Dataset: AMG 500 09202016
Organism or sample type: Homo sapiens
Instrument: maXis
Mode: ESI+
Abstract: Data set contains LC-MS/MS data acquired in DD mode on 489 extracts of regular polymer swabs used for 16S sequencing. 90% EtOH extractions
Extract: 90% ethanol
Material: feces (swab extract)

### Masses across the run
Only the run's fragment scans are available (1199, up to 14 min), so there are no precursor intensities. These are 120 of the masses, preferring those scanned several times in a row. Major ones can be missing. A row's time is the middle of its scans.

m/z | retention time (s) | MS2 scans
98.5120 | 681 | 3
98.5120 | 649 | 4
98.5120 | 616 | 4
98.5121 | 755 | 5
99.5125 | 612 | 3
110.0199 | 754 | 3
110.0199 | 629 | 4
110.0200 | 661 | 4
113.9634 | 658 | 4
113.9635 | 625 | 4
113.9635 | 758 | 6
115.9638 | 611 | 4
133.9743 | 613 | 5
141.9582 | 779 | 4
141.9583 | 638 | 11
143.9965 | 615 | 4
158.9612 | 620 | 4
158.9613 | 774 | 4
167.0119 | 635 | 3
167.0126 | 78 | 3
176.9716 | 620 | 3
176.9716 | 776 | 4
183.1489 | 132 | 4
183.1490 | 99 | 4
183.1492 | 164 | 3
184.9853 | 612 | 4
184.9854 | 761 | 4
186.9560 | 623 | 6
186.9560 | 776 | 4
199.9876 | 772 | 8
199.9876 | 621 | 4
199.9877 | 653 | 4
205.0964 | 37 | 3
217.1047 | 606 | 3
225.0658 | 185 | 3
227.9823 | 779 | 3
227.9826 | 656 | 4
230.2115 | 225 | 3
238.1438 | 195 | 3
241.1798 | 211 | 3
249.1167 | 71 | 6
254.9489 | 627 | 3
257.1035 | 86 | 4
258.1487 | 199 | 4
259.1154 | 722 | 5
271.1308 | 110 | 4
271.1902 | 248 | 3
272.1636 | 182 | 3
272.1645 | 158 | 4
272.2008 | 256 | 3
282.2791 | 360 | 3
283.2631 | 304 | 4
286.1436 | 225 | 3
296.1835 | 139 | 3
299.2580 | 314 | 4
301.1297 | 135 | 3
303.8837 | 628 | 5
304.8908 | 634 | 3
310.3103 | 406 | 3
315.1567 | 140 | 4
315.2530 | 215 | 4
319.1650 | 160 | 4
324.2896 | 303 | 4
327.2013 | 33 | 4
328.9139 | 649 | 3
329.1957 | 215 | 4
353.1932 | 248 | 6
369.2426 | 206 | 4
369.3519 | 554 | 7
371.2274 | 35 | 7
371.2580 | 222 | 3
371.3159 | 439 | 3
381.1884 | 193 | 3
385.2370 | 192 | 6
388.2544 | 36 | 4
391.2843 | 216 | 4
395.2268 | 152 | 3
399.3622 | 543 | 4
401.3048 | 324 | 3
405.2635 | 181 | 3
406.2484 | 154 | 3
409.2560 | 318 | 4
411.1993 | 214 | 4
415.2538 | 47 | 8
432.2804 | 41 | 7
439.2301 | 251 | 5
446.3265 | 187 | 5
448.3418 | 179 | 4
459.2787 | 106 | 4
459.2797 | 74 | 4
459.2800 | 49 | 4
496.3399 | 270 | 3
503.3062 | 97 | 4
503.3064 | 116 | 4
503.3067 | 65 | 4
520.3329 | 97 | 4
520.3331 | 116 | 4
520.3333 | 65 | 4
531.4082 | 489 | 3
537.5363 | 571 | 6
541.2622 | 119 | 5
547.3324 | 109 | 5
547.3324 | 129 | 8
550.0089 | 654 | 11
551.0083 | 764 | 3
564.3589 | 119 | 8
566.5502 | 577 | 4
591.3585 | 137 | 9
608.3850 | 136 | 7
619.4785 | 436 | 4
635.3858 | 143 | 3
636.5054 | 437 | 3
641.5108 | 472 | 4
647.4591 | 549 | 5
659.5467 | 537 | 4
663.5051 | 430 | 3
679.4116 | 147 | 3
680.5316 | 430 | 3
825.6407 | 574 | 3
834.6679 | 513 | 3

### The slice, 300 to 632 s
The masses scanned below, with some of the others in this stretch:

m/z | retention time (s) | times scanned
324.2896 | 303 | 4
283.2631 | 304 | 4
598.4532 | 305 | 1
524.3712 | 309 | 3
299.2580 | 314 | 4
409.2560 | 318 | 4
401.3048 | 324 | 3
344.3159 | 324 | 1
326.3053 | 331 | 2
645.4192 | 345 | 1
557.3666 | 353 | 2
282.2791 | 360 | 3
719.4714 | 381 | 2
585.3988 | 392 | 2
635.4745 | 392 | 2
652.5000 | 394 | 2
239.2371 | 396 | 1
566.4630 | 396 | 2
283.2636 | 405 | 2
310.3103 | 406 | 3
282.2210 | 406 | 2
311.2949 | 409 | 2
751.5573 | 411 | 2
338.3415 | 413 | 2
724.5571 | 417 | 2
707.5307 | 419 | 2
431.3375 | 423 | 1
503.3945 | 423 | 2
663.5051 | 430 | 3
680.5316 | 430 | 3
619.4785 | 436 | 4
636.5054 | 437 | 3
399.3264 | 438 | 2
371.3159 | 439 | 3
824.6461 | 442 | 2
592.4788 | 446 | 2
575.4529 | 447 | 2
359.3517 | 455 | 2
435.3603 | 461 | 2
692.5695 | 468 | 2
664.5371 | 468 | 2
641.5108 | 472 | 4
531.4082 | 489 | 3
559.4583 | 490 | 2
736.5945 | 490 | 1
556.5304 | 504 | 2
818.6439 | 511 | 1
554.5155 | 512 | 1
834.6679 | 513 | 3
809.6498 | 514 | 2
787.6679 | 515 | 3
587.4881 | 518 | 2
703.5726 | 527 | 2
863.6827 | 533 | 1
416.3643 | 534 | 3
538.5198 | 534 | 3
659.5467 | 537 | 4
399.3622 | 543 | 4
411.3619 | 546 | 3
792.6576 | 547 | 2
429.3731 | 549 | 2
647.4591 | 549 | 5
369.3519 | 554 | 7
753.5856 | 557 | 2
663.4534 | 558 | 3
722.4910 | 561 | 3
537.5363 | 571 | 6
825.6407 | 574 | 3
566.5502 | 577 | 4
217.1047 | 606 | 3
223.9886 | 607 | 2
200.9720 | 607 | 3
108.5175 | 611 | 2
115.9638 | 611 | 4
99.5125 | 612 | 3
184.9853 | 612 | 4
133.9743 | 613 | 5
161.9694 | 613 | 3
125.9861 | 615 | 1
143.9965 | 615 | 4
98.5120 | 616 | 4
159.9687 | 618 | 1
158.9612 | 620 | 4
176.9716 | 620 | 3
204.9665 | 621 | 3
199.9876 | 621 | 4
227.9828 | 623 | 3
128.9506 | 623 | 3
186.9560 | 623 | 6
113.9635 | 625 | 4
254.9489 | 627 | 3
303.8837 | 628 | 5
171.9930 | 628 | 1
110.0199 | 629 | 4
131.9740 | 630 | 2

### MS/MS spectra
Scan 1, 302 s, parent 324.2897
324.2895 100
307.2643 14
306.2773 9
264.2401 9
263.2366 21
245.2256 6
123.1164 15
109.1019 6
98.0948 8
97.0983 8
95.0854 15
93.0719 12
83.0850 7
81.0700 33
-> The ion is C20H38NO2+. (p = 1.00).
Fragment ions:
  81.0700 = C6H9+
  83.0850 = C6H11+
  95.0854 = C7H11+
  109.1019 = C8H13+
  123.1164 = C9H15+
  245.2256 = C18H29+
  263.2366 = C18H31O+ (C2H7NO lost)
  324.2895 = C20H38NO2+ precursor

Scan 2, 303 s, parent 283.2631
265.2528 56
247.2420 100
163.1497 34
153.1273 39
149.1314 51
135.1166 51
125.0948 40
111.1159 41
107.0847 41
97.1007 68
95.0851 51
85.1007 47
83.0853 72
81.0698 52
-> The ion is C18H35O2+. (p = 1.00).
Fragment ions:
  81.0698 = C6H9+
  83.0853 = C6H11+
  85.1007 = C6H13+
  95.0851 = C7H11+
  97.1007 = C7H13+
  107.0847 = C8H11+
  111.1159 = C8H15+
  135.1166 = C10H15+
  149.1314 = C11H17+
  153.1273 = C10H17O+
  247.2420 = C18H31+ (2 H2O lost)
  265.2528 = C18H33O+ (H2O lost)

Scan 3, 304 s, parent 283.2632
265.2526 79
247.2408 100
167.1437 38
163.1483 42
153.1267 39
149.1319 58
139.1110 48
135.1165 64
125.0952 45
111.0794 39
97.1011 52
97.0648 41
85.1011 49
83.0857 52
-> The ion is C18H35O2+. (p = 1.00).
Fragment ions:
  83.0857 = C6H11+
  85.1011 = C6H13+
  97.0648 = C6H9O+
  97.1011 = C7H13+
  111.0794 = C7H11O+
  125.0952 = C8H13O+
  135.1165 = C10H15+
  139.1110 = C9H15O+
  149.1319 = C11H17+
  153.1267 = C10H17O+
  167.1437 = C11H19O+
  247.2408 = C18H31+ (2 H2O lost)
  265.2526 = C18H33O+ (H2O lost)

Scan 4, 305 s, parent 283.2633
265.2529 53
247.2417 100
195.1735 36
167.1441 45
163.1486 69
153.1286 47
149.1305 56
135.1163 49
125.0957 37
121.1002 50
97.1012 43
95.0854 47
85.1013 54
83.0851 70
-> The ion is C18H35O2+. (p = 1.00).
Fragment ions:
  83.0851 = C6H11+
  85.1013 = C6H13+
  95.0854 = C7H11+
  97.1012 = C7H13+
  121.1002 = C9H13+
  125.0957 = C8H13O+
  135.1163 = C10H15+
  195.1735 = C13H23O+ (C5H12O lost)
  247.2417 = C18H31+ (2 H2O lost)
  265.2529 = C18H33O+ (H2O lost)

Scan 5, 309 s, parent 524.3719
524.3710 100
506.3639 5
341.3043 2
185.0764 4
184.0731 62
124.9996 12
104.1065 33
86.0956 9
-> Lipid: LPC 18:0 (C26H54NO7P, [M+H]+).
Fragment ions:
  86.0956 = C5H12N+
  104.1065 = C5H14NO+
  124.9996 = C2H6O4P+
  184.0731 = C5H15NO4P+
  524.3710 = C26H55NO7P+ precursor

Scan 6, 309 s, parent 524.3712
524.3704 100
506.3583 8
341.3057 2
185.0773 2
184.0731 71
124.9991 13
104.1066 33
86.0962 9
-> LPC 18:0, C26H54NO7P, [M+H]+; lysophosphatidylcholine by its class-specific fragments.
Fragment ions:
  86.0962 = C5H12N+
  104.1066 = C5H14NO+
  124.9991 = C2H6O4P+
  184.0731 = C5H15NO4P+
  506.3583 = C26H53NO6P+ (H2O lost)
  524.3704 = C26H55NO7P+ precursor

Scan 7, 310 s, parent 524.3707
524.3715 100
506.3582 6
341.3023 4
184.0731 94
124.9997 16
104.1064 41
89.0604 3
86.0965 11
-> [M+H]+ of LPC 18:0, C26H54NO7P (rule-based lipid annotation).
Fragment ions:
  86.0965 = C5H12N+
  104.1064 = C5H14NO+
  124.9997 = C2H6O4P+
  184.0731 = C5H15NO4P+
  506.3582 = C26H53NO6P+ (H2O lost)
  524.3715 = C26H55NO7P+ precursor

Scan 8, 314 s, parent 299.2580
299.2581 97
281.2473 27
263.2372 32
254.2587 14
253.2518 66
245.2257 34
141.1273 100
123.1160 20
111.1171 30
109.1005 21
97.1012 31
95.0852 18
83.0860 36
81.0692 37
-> The ion is C18H35O3+. (p = 1.00).
Fragment ions:
  81.0692 = C6H9+
  83.0860 = C6H11+
  95.0852 = C7H11+
  97.1012 = C7H13+
  109.1005 = C8H13+
  111.1171 = C8H15+
  123.1160 = C9H15+
  141.1273 = C9H17O+
  245.2257 = C18H29+ (3 H2O lost)
  253.2518 = C17H33O+ (CH2O2 lost)
  263.2372 = C18H31O+ (2 H2O lost)
  281.2473 = C18H33O2+ (H2O lost)
  299.2581 = C18H35O3+ precursor

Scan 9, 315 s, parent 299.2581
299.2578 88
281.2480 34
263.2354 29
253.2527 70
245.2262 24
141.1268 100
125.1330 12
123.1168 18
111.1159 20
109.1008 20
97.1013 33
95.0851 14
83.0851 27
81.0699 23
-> The ion is C18H35O3+. (p = 1.00). Likely class: Fatty Acyls.
Fragment ions:
  81.0699 = C6H9+
  83.0851 = C6H11+
  95.0851 = C7H11+
  97.1013 = C7H13+
  109.1008 = C8H13+
  111.1159 = C8H15+
  123.1168 = C9H15+
  125.1330 = C9H17+
  141.1268 = C9H17O+
  245.2262 = C18H29+ (3 H2O lost)
  253.2527 = C17H33O+ (CH2O2 lost)
  281.2480 = C18H33O2+ (H2O lost)
  299.2578 = C18H35O3+ precursor

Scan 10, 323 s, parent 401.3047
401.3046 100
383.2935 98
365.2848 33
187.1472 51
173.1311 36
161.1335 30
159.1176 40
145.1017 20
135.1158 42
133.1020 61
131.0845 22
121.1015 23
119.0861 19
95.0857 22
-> The ion is C26H41O3+. (p = 1.00). Likely class: Steroids and steroid derivatives.
Candidates, with the chance of each:
  Inecalcitol, CC(CC#CC(C)(C)O)C1CCC2C(=CC=C3CC(O)CC(O)C3)CCCC21C as [M+H]+ 0.18
  CCC1C(=O)C2C3CCC(C(C)CCC(=O)O)C3(C)CCC2C2(C)CCC(O)CC12 as [M+H-H2O]+ 0.17
  CC=C1C(=O)C2C(CCC3(C)C(C(C)CCC(=O)O)CCC23)C2(C)CCCCC12 as [M+H]+ 0.04
  CC(CCC(=O)O)C1CCC2C1(C)CCC13CC21C(O)C(C)C1CC(O)CCC13C as [M+H-H2O]+ 0.04
  something else 0.57
Fragment ions:
  95.0857 = C7H11+
  119.0861 = C9H11+
  121.1015 = C9H13+
  131.0845 = C10H11+
  135.1158 = C10H15+
  145.1017 = C11H13+
  187.1472 = C14H19+
  383.2935 = C26H39O2+ (H2O lost)
  401.3046 = C26H41O3+ precursor

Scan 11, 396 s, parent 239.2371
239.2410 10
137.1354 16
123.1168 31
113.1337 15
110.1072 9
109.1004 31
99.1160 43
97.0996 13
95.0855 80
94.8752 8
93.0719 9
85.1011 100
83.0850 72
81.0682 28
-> The ion is C16H31O+. (p = 1.00). Likely class: Fatty Acyls.
Fragment ions:
  83.0850 = C6H11+
  85.1011 = C6H13+
  95.0855 = C7H11+
  99.1160 = C7H15+
  109.1004 = C8H13+
  123.1168 = C9H15+

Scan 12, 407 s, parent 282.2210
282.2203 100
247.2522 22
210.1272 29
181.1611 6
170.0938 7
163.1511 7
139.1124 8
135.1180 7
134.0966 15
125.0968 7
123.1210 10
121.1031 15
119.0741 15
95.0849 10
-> Best ion formula, uncertain: C20H28N+.

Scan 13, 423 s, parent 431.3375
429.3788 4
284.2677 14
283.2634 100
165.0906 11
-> Best ion formula, uncertain: C24H47O6+. A better scan would help confirm this. (p = 0.61).
Candidates for C24H46O6 [M+H]+, with the chance of each:
  2-[2-(2-octadecanoyloxyethoxy)ethoxy]acetic acid, CCCCCCCCCCCCCCCCCC(=O)OCCOCCOCC(=O)O 0.33
  Sorbitan stearate, CCCCCCCCCCCCCCCCCC(=O)OCC(O)C1OCC(O)C1O 0.07
  something else 0.60
Fragment ions:
  165.0906 = C10H13O2+
  283.2634 = C18H35O2+

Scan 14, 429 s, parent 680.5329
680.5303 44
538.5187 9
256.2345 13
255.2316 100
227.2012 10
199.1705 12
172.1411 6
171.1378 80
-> Ion C36H74NO10+, likely [M+NH4]+ of C36H70O10; structure open. (p = 0.97).
Candidates for C36H70O10 [M+NH4]+, with the chance of each:
  CCCCCCCCCCCCCC(=O)OCCOCCOCCOCCOCCOCCOCCOC(=O)CCCCCCC (in silico) 0.20
  something else 0.80
Fragment ions:
  171.1378 = C10H19O2+
  255.2316 = C16H31O2+
  538.5187 = C34H68NO3+
  680.5303 = C36H74NO10+ precursor

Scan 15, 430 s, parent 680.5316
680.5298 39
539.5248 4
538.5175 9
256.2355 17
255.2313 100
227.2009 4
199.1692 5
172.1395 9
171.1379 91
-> Ion C36H74NO10+, likely [M+NH4]+ of C36H70O10; structure open. (p = 0.96).
Candidates for C36H70O10 [M+NH4]+, with the chance of each:
  CCCCCCCCCCCCCC(=O)OCCOCCOCCOCCOCCOCCOCCOC(=O)CCCCCCC (in silico) 0.20
  something else 0.80
Fragment ions:
  171.1379 = C10H19O2+
  199.1692 = C12H23O2+
  255.2313 = C16H31O2+
  538.5175 = C34H68NO3+
  680.5298 = C36H74NO10+ precursor

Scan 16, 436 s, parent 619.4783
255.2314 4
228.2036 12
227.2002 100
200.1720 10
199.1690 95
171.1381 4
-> The ion is C34H67O9+. Another ion of the same compound would help confirm this. (p = 0.92).
Fragment ions:
  171.1381 = C10H19O2+
  199.1690 = C12H23O2+
  227.2002 = C14H27O2+
  255.2314 = C16H31O2+

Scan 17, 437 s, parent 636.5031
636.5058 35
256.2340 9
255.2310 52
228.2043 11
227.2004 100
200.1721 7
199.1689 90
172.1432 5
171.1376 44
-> Tentatively CCCCCCCCCCCC(=O)OCCOCCOCCOCCOCCOCCOC(=O)CCCCCCCCC or a related isomer (C34H66O9, [M+NH4]+). (p = 0.62).
Fragment ions:
  171.1376 = C10H19O2+
  199.1689 = C12H23O2+
  227.2004 = C14H27O2+
  255.2310 = C16H31O2+
  636.5058 = C34H70NO9+ precursor

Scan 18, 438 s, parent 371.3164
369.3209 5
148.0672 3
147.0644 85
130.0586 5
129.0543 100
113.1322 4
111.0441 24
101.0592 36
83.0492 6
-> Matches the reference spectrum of Di(2-ethylhexyl) adipate. Formula C22H42O4, ion [M+H]+, structure O(CC(CC)CCCC)C(=O)CCCCC(=O)OCC(CC)CCCC.
Fragment ions:
  101.0592 = C5H9O2+
  111.0441 = C6H7O2+
  129.0543 = C6H9O3+
  147.0644 = C6H11O4+

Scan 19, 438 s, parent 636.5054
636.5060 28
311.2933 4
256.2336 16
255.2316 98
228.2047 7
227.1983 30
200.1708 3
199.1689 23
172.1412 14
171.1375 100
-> Ion C34H70NO9+, likely [M+NH4]+ of C34H66O9; structure open. (p = 0.98).
Candidates for C34H66O9 [M+NH4]+, with the chance of each:
  CCCCCCCCCCCCCC(=O)OCCOCCOCCOCCOCCOCCOC(=O)CCCCCCC (in silico) 0.20
  CCCCCCCCCCCC(=O)OCCOCCOCCOCCOCCOCCOC(=O)CCCCCCCCC 0.03
  something else 0.77
Fragment ions:
  171.1375 = C10H19O2+
  199.1689 = C12H23O2+
  255.2316 = C16H31O2+
  636.5060 = C34H70NO9+ precursor

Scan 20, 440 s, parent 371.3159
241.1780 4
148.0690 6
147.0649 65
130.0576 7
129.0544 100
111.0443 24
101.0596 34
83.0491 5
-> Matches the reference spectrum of Di(2-ethylhexyl) adipate. Formula C22H42O4, ion [M+H]+, structure CCCCC(CC)COC(=O)CCCCC(=O)OCC(CC)CCCC. Compound class: Lipids and lipid-like molecules / Fatty Acyls.
Fragment ions:
  101.0596 = C5H9O2+
  111.0443 = C6H7O2+
  129.0544 = C6H9O3+
  147.0649 = C6H11O4+

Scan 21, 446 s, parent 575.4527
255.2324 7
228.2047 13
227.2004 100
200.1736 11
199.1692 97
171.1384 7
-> [M+H]+ of C32H62O8; probably CCCCCCCCCCCC(=O)OCCOCCOCCOCCOCCOC(=O)CCCCCCCCC or a near isomer. (p = 0.71). Likely class: Glycerolipids.
Fragment ions:
  171.1384 = C10H19O2+
  199.1692 = C12H23O2+
  227.2004 = C14H27O2+
  255.2324 = C16H31O2+

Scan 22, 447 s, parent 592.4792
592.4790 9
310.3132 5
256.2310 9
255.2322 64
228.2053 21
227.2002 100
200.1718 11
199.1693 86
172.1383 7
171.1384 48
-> Elutes with scan 21, and the two masses fit one molecule, C32H62O8, as [M+H]+ there and [M+NH4]+ here. The ion is then C32H66NO8+.
Candidates for C32H62O8 [M+NH4]+, with the chance of each:
  CCCCCCCCCCCCCC(=O)OCCOCCOCCOCCOCCOC(=O)CCCCCCC (in silico) 0.20
  CCCCCCCCCCCC(=O)OCCOCCOCCOCCOCCOC(=O)CCCCCCCCC 0.04
  something else 0.76
Fragment ions:
  171.1384 = C10H19O2+
  199.1693 = C12H23O2+
  227.2002 = C14H27O2+
  255.2322 = C16H31O2+
  592.4790 = C32H66NO8+ precursor

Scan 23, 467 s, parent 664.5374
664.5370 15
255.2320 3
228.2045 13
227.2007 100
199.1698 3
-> Ion C36H74NO9+, likely [M+NH4]+ of C36H70O9; structure open. (p = 0.93).
Fragment ions:
  227.2007 = C14H27O2+
  664.5370 = C36H74NO9+ precursor

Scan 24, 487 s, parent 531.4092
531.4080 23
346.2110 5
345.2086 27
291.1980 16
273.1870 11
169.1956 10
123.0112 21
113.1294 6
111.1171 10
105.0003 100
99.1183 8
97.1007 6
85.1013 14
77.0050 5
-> [M+H]+ of C30H58O5S; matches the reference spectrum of CCCCCCCCCCCCOC(=O)CCSCCC(=O)OCCCCCCC(O)CCCCC. The spectrum does not place double bonds or branches.
Fragment ions:
  77.0050 = C2H5OS+
  85.1013 = C6H13+
  97.1007 = C7H13+
  105.0003 = C3H5O2S+
  111.1171 = C8H15+
  123.0112 = C3H7O3S+
  169.1956 = C12H25+
  273.1870 = C15H29O2S+
  291.1980 = C15H31O3S+
  345.2086 = C18H33O4S+
  531.4080 = C30H59O5S+ precursor

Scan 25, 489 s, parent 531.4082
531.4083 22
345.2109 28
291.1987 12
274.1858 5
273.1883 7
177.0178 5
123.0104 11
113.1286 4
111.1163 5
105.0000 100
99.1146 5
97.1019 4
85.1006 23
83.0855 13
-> C30H58O5S, [M+H]+: CCCCCCCCCCCCOC(=O)CCSCCC(=O)OCCCCCCC(O)CCCCC or an isomer (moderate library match). The spectrum does not place double bonds or branches. (Organic acids and derivatives > Carboxylic acids and derivatives).
Fragment ions:
  83.0855 = C6H11+
  85.1006 = C6H13+
  97.1019 = C7H13+
  105.0000 = C3H5O2S+
  111.1163 = C8H15+
  123.0104 = C3H7O3S+
  273.1883 = C15H29O2S+
  291.1987 = C15H31O3S+
  531.4083 = C30H59O5S+ precursor

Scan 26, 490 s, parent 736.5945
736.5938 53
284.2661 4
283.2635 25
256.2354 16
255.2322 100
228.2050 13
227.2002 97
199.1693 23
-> Ion C40H82NO10+, likely [M+NH4]+ of C40H78O10; structure open. (p = 0.92). Likely class: Glycerolipids.
Candidates for C40H78O10 [M+NH4]+, with the chance of each:
  CCCCCCCCCCCCCC(=O)OCCOCCOCCOCCOCCOCCOCCOC(=O)CCCCCCCCCCC (in silico) 0.19
  something else 0.81
Fragment ions:
  199.1693 = C12H23O2+
  227.2002 = C14H27O2+
  255.2322 = C16H31O2+
  283.2635 = C18H35O2+
  736.5938 = C40H82NO10+ precursor

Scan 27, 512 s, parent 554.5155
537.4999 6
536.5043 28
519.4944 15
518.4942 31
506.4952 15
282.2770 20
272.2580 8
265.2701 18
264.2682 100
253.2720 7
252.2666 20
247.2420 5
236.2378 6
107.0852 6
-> Ion C34H68NO4+, likely [M+H]+ of C34H67NO4; structure open. (p = 0.95).
Fragment ions:
  107.0852 = C8H11+
  236.2378 = C16H30N+
  247.2420 = C18H31+
  264.2682 = C18H34N+
  272.2580 = C16H34NO2+
  518.4942 = C34H64NO2+ (2 H2O lost)
  536.5043 = C34H66NO3+ (H2O lost)

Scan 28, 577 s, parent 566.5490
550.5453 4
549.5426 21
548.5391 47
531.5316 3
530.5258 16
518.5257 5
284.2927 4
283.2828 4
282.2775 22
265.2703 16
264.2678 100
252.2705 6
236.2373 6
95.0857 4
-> [M+H]+ of Cer 18:1;O2/18:0, C36H71NO3 (rule-based lipid annotation).
Fragment ions:
  236.2373 = C16H30N+
  264.2678 = C18H34N+
  282.2775 = C18H36NO+
  548.5391 = C36H70NO2+ (H2O lost)

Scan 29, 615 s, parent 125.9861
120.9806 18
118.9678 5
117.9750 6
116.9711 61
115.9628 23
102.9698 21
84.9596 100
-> Reads as inorganic or metal-containing ion. (p = 0.80)

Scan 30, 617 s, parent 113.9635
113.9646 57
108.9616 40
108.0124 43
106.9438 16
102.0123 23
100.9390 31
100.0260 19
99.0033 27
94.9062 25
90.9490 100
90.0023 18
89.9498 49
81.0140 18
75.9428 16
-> Reads as inorganic or metal-containing ion. (p = 0.65)

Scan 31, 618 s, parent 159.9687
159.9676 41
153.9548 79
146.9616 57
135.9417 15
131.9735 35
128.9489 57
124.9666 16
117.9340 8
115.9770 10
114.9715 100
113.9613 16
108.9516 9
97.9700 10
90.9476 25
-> Reads as inorganic or metal-containing ion. (p = 0.80)

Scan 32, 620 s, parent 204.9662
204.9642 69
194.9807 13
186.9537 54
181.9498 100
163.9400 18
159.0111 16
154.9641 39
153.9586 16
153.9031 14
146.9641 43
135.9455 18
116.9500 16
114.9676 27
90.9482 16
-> Reads as inorganic or metal-containing ion. (p = 0.65)

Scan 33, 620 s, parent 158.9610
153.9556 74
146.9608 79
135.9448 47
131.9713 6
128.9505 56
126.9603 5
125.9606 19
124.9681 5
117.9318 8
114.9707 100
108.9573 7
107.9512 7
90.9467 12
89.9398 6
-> Reads as inorganic or metal-containing ion. (p = 0.80)

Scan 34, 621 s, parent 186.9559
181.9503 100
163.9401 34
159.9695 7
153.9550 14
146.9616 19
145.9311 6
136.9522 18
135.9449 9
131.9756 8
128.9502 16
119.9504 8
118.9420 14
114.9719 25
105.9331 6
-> Reads as inorganic or metal-containing ion. (p = 0.80)

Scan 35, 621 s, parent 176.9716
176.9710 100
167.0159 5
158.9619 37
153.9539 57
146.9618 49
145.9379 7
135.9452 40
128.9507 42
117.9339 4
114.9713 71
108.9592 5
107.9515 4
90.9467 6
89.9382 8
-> Reads as inorganic or metal-containing ion. (p = 0.80)

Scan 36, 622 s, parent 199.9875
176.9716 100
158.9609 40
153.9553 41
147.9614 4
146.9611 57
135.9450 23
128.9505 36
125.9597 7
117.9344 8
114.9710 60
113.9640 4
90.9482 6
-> Reads as inorganic or metal-containing ion. (p = 0.80)

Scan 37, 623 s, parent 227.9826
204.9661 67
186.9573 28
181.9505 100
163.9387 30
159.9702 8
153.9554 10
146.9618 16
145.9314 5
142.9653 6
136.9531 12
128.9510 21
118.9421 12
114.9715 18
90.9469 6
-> Reads as inorganic or metal-containing ion. (p = 0.80)

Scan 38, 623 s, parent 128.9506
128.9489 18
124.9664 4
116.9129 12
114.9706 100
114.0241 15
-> The ion is C2H3Cl2O2+. A better scan would help confirm this. Much of the strong signal is not assigned to this ion.

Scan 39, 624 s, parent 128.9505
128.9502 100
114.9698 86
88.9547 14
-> The ion is C2H3Cl2O2+. A better scan would help confirm this.

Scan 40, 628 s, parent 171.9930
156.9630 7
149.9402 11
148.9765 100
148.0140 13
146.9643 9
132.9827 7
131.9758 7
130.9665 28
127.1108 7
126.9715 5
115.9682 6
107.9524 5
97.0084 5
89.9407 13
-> Reads as inorganic or metal-containing ion. (p = 0.80)

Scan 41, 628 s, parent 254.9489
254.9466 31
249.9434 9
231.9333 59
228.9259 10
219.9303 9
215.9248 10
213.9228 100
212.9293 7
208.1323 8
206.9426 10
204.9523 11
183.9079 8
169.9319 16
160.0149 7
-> Best ion formula, uncertain: C7H6Cl3N2O2+. (p = 0.57).
Fragment ions:
  169.9319 = C4H3Cl3N+ (C3H3NO2 lost)
  213.9228 = C5H3Cl3NO2+ (C2H3N lost)
  254.9466 = C7H6Cl3N2O2+ precursor

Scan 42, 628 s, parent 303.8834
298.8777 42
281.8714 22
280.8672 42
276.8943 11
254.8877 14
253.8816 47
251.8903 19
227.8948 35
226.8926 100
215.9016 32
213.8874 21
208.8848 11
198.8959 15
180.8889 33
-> Reads as inorganic or metal-containing ion. (p = 0.80)

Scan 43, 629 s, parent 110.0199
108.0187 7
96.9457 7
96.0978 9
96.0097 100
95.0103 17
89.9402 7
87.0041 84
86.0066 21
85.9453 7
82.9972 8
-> Reads as inorganic or metal-containing ion. A better scan would help confirm this. (p = 0.90)

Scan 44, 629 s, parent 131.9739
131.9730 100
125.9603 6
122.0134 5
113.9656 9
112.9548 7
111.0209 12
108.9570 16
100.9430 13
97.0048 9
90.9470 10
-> Reads as inorganic or metal-containing ion. (p = 0.65)

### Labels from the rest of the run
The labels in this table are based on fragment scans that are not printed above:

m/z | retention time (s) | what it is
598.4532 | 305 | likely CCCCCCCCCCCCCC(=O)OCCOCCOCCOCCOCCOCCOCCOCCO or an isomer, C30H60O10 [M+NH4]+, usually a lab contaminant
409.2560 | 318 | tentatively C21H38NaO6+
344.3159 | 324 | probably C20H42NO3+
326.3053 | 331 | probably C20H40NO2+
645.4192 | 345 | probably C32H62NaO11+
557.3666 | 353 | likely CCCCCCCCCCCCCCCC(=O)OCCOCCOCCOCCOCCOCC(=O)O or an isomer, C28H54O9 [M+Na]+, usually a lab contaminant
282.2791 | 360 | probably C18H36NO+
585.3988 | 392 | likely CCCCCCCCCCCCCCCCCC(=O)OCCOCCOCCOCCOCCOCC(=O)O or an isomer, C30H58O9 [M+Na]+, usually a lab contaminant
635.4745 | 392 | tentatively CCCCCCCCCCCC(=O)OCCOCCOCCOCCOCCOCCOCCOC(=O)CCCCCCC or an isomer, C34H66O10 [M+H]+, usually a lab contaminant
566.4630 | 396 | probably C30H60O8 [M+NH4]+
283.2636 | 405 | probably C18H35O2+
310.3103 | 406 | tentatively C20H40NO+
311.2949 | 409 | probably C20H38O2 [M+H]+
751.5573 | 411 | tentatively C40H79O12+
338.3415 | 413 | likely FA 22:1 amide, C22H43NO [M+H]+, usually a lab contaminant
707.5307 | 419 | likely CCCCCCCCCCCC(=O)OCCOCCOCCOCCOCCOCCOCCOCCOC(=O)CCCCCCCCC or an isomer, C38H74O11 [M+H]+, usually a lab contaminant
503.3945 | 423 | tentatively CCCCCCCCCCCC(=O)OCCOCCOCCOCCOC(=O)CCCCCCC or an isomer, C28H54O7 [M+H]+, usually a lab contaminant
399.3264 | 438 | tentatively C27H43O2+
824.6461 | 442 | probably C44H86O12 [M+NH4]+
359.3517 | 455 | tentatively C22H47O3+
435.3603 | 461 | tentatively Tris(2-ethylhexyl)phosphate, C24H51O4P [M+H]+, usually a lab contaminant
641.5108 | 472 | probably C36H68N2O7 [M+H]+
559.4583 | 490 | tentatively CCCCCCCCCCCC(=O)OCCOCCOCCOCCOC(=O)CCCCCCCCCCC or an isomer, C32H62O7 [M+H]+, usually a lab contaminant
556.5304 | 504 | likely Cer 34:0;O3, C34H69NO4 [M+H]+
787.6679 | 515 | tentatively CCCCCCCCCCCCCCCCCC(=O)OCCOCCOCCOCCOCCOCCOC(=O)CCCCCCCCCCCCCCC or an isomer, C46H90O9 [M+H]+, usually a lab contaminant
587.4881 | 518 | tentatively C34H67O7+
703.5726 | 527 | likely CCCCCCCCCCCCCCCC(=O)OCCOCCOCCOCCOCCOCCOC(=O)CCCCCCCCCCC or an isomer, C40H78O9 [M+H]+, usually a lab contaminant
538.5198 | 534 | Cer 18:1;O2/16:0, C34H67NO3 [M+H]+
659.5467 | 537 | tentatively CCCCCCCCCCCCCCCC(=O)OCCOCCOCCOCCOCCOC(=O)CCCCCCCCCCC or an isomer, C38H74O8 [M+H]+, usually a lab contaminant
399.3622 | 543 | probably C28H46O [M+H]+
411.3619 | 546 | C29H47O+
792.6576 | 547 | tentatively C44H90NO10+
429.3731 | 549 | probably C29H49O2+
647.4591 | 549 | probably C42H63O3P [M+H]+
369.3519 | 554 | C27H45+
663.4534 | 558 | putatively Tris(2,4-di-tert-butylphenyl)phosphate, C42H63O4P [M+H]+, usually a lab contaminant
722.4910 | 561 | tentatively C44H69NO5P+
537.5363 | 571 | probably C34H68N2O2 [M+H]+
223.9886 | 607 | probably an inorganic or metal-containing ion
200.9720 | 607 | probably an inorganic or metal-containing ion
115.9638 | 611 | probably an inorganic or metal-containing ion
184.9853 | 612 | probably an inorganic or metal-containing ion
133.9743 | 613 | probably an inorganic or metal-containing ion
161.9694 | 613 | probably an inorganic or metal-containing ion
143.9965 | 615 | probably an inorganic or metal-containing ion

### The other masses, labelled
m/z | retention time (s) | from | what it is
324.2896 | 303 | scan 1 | C20H38NO2+
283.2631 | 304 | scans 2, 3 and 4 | C18H35O2+
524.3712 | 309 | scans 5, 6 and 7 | LPC 18:0, C26H54NO7P [M+H]+
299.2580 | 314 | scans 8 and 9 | C18H35O3+
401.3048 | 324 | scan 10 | C26H41O3+
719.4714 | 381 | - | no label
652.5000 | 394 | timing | probably [M+NH4]+ of the molecule that gives 635.4745 (C34H66O10), usually a lab contaminant
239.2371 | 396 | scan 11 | C16H31O+
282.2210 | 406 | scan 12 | tentatively C20H28N+
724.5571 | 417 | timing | probably [M+NH4]+ of the molecule that gives 707.5307 (C38H74O11), usually a lab contaminant
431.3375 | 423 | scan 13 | tentatively C24H47O6+
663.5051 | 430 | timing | probably [M+H]+ of the molecule that gives 680.5316 (C36H70O10)
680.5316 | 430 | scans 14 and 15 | probably C36H70O10 [M+NH4]+
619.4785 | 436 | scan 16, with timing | probably [M+H]+ of the molecule that gives 636.5054 (C34H66O9), usually a lab contaminant
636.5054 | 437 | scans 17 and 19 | tentatively CCCCCCCCCCCC(=O)OCCOCCOCCOCCOCCOCCOC(=O)CCCCCCCCC or an isomer, C34H66O9 [M+NH4]+, usually a lab contaminant
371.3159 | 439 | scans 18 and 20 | putatively Di(2-ethylhexyl) adipate, C22H42O4 [M+H]+, usually a lab contaminant
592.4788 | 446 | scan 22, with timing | probably [M+NH4]+ of the molecule that gives 575.4529 (C32H62O8), usually a lab contaminant
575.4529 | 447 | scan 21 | likely CCCCCCCCCCCC(=O)OCCOCCOCCOCCOCCOC(=O)CCCCCCCCC or an isomer, C32H62O8 [M+H]+, usually a lab contaminant
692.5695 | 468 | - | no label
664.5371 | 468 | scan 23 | probably C36H70O9 [M+NH4]+
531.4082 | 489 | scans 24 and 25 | putatively CCCCCCCCCCCCOC(=O)CCSCCC(=O)OCCCCCCC(O)CCCCC or an isomer, C30H58O5S [M+H]+, usually a lab contaminant
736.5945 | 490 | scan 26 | probably C40H78O10 [M+NH4]+
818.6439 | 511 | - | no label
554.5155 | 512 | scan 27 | probably C34H67NO4 [M+H]+
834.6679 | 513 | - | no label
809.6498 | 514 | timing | probably [M+Na]+ of the molecule that gives 787.6679 (C46H90O9), usually a lab contaminant
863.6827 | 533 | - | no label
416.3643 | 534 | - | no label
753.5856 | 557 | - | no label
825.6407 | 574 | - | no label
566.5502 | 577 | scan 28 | Cer 18:1;O2/18:0, C36H71NO3 [M+H]+
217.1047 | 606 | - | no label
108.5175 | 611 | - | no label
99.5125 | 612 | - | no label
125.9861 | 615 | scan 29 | probably an inorganic or metal-containing ion
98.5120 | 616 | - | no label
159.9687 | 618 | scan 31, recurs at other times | probably an inorganic or metal-containing ion (perhaps background, or a peak's tail)
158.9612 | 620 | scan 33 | probably an inorganic or metal-containing ion
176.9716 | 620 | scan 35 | probably an inorganic or metal-containing ion
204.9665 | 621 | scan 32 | probably an inorganic or metal-containing ion
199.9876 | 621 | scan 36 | probably an inorganic or metal-containing ion
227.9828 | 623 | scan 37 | probably an inorganic or metal-containing ion
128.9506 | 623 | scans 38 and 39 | probably C2H3Cl2O2+ (the spectrum may be mixed)
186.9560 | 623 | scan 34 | probably an inorganic or metal-containing ion
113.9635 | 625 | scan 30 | probably an inorganic or metal-containing ion
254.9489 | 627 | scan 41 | tentatively C7H6Cl3N2O2+
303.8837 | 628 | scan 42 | probably an inorganic or metal-containing ion
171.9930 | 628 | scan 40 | probably an inorganic or metal-containing ion
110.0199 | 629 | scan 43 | probably an inorganic or metal-containing ion
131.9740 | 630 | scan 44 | probably an inorganic or metal-containing ion

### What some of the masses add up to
- At 392 s, 2 masses probably come from one molecule, tentatively CCCCCCCCCCCC(=O)OCCOCCOCCOCCOCCOCCOCCOC(=O)CCCCCCC or an isomer (C34H66O10), usually a lab contaminant: 635.4745 [M+H]+ and 652.5000 [M+NH4]+.
- At 419 s, 2 masses probably come from one molecule, likely CCCCCCCCCCCC(=O)OCCOCCOCCOCCOCCOCCOCCOCCOC(=O)CCCCCCCCC or an isomer (C38H74O11), usually a lab contaminant: 707.5307 [M+H]+ and 724.5571 [M+NH4]+.
- At 430 s, 2 masses probably come from one molecule, C36H70O10: 680.5316 [M+NH4]+ and 663.5051 [M+H]+.
- At 437 s, 2 masses probably come from one molecule, tentatively CCCCCCCCCCCC(=O)OCCOCCOCCOCCOCCOCCOC(=O)CCCCCCCCC or an isomer (C34H66O9), usually a lab contaminant: 636.5054 [M+NH4]+ and 619.4785 [M+H]+.
- At 447 s, 2 masses probably come from one molecule, likely CCCCCCCCCCCC(=O)OCCOCCOCCOCCOCCOC(=O)CCCCCCCCC or an isomer (C32H62O8), usually a lab contaminant: 575.4529 [M+H]+ and 592.4788 [M+NH4]+.
- At 515 s, 2 masses probably come from one molecule, tentatively CCCCCCCCCCCCCCCCCC(=O)OCCOCCOCCOCCOCCOCCOC(=O)CCCCCCCCCCCCCCC or an isomer (C46H90O9), usually a lab contaminant: 787.6679 [M+H]+ and 809.6498 [M+Na]+.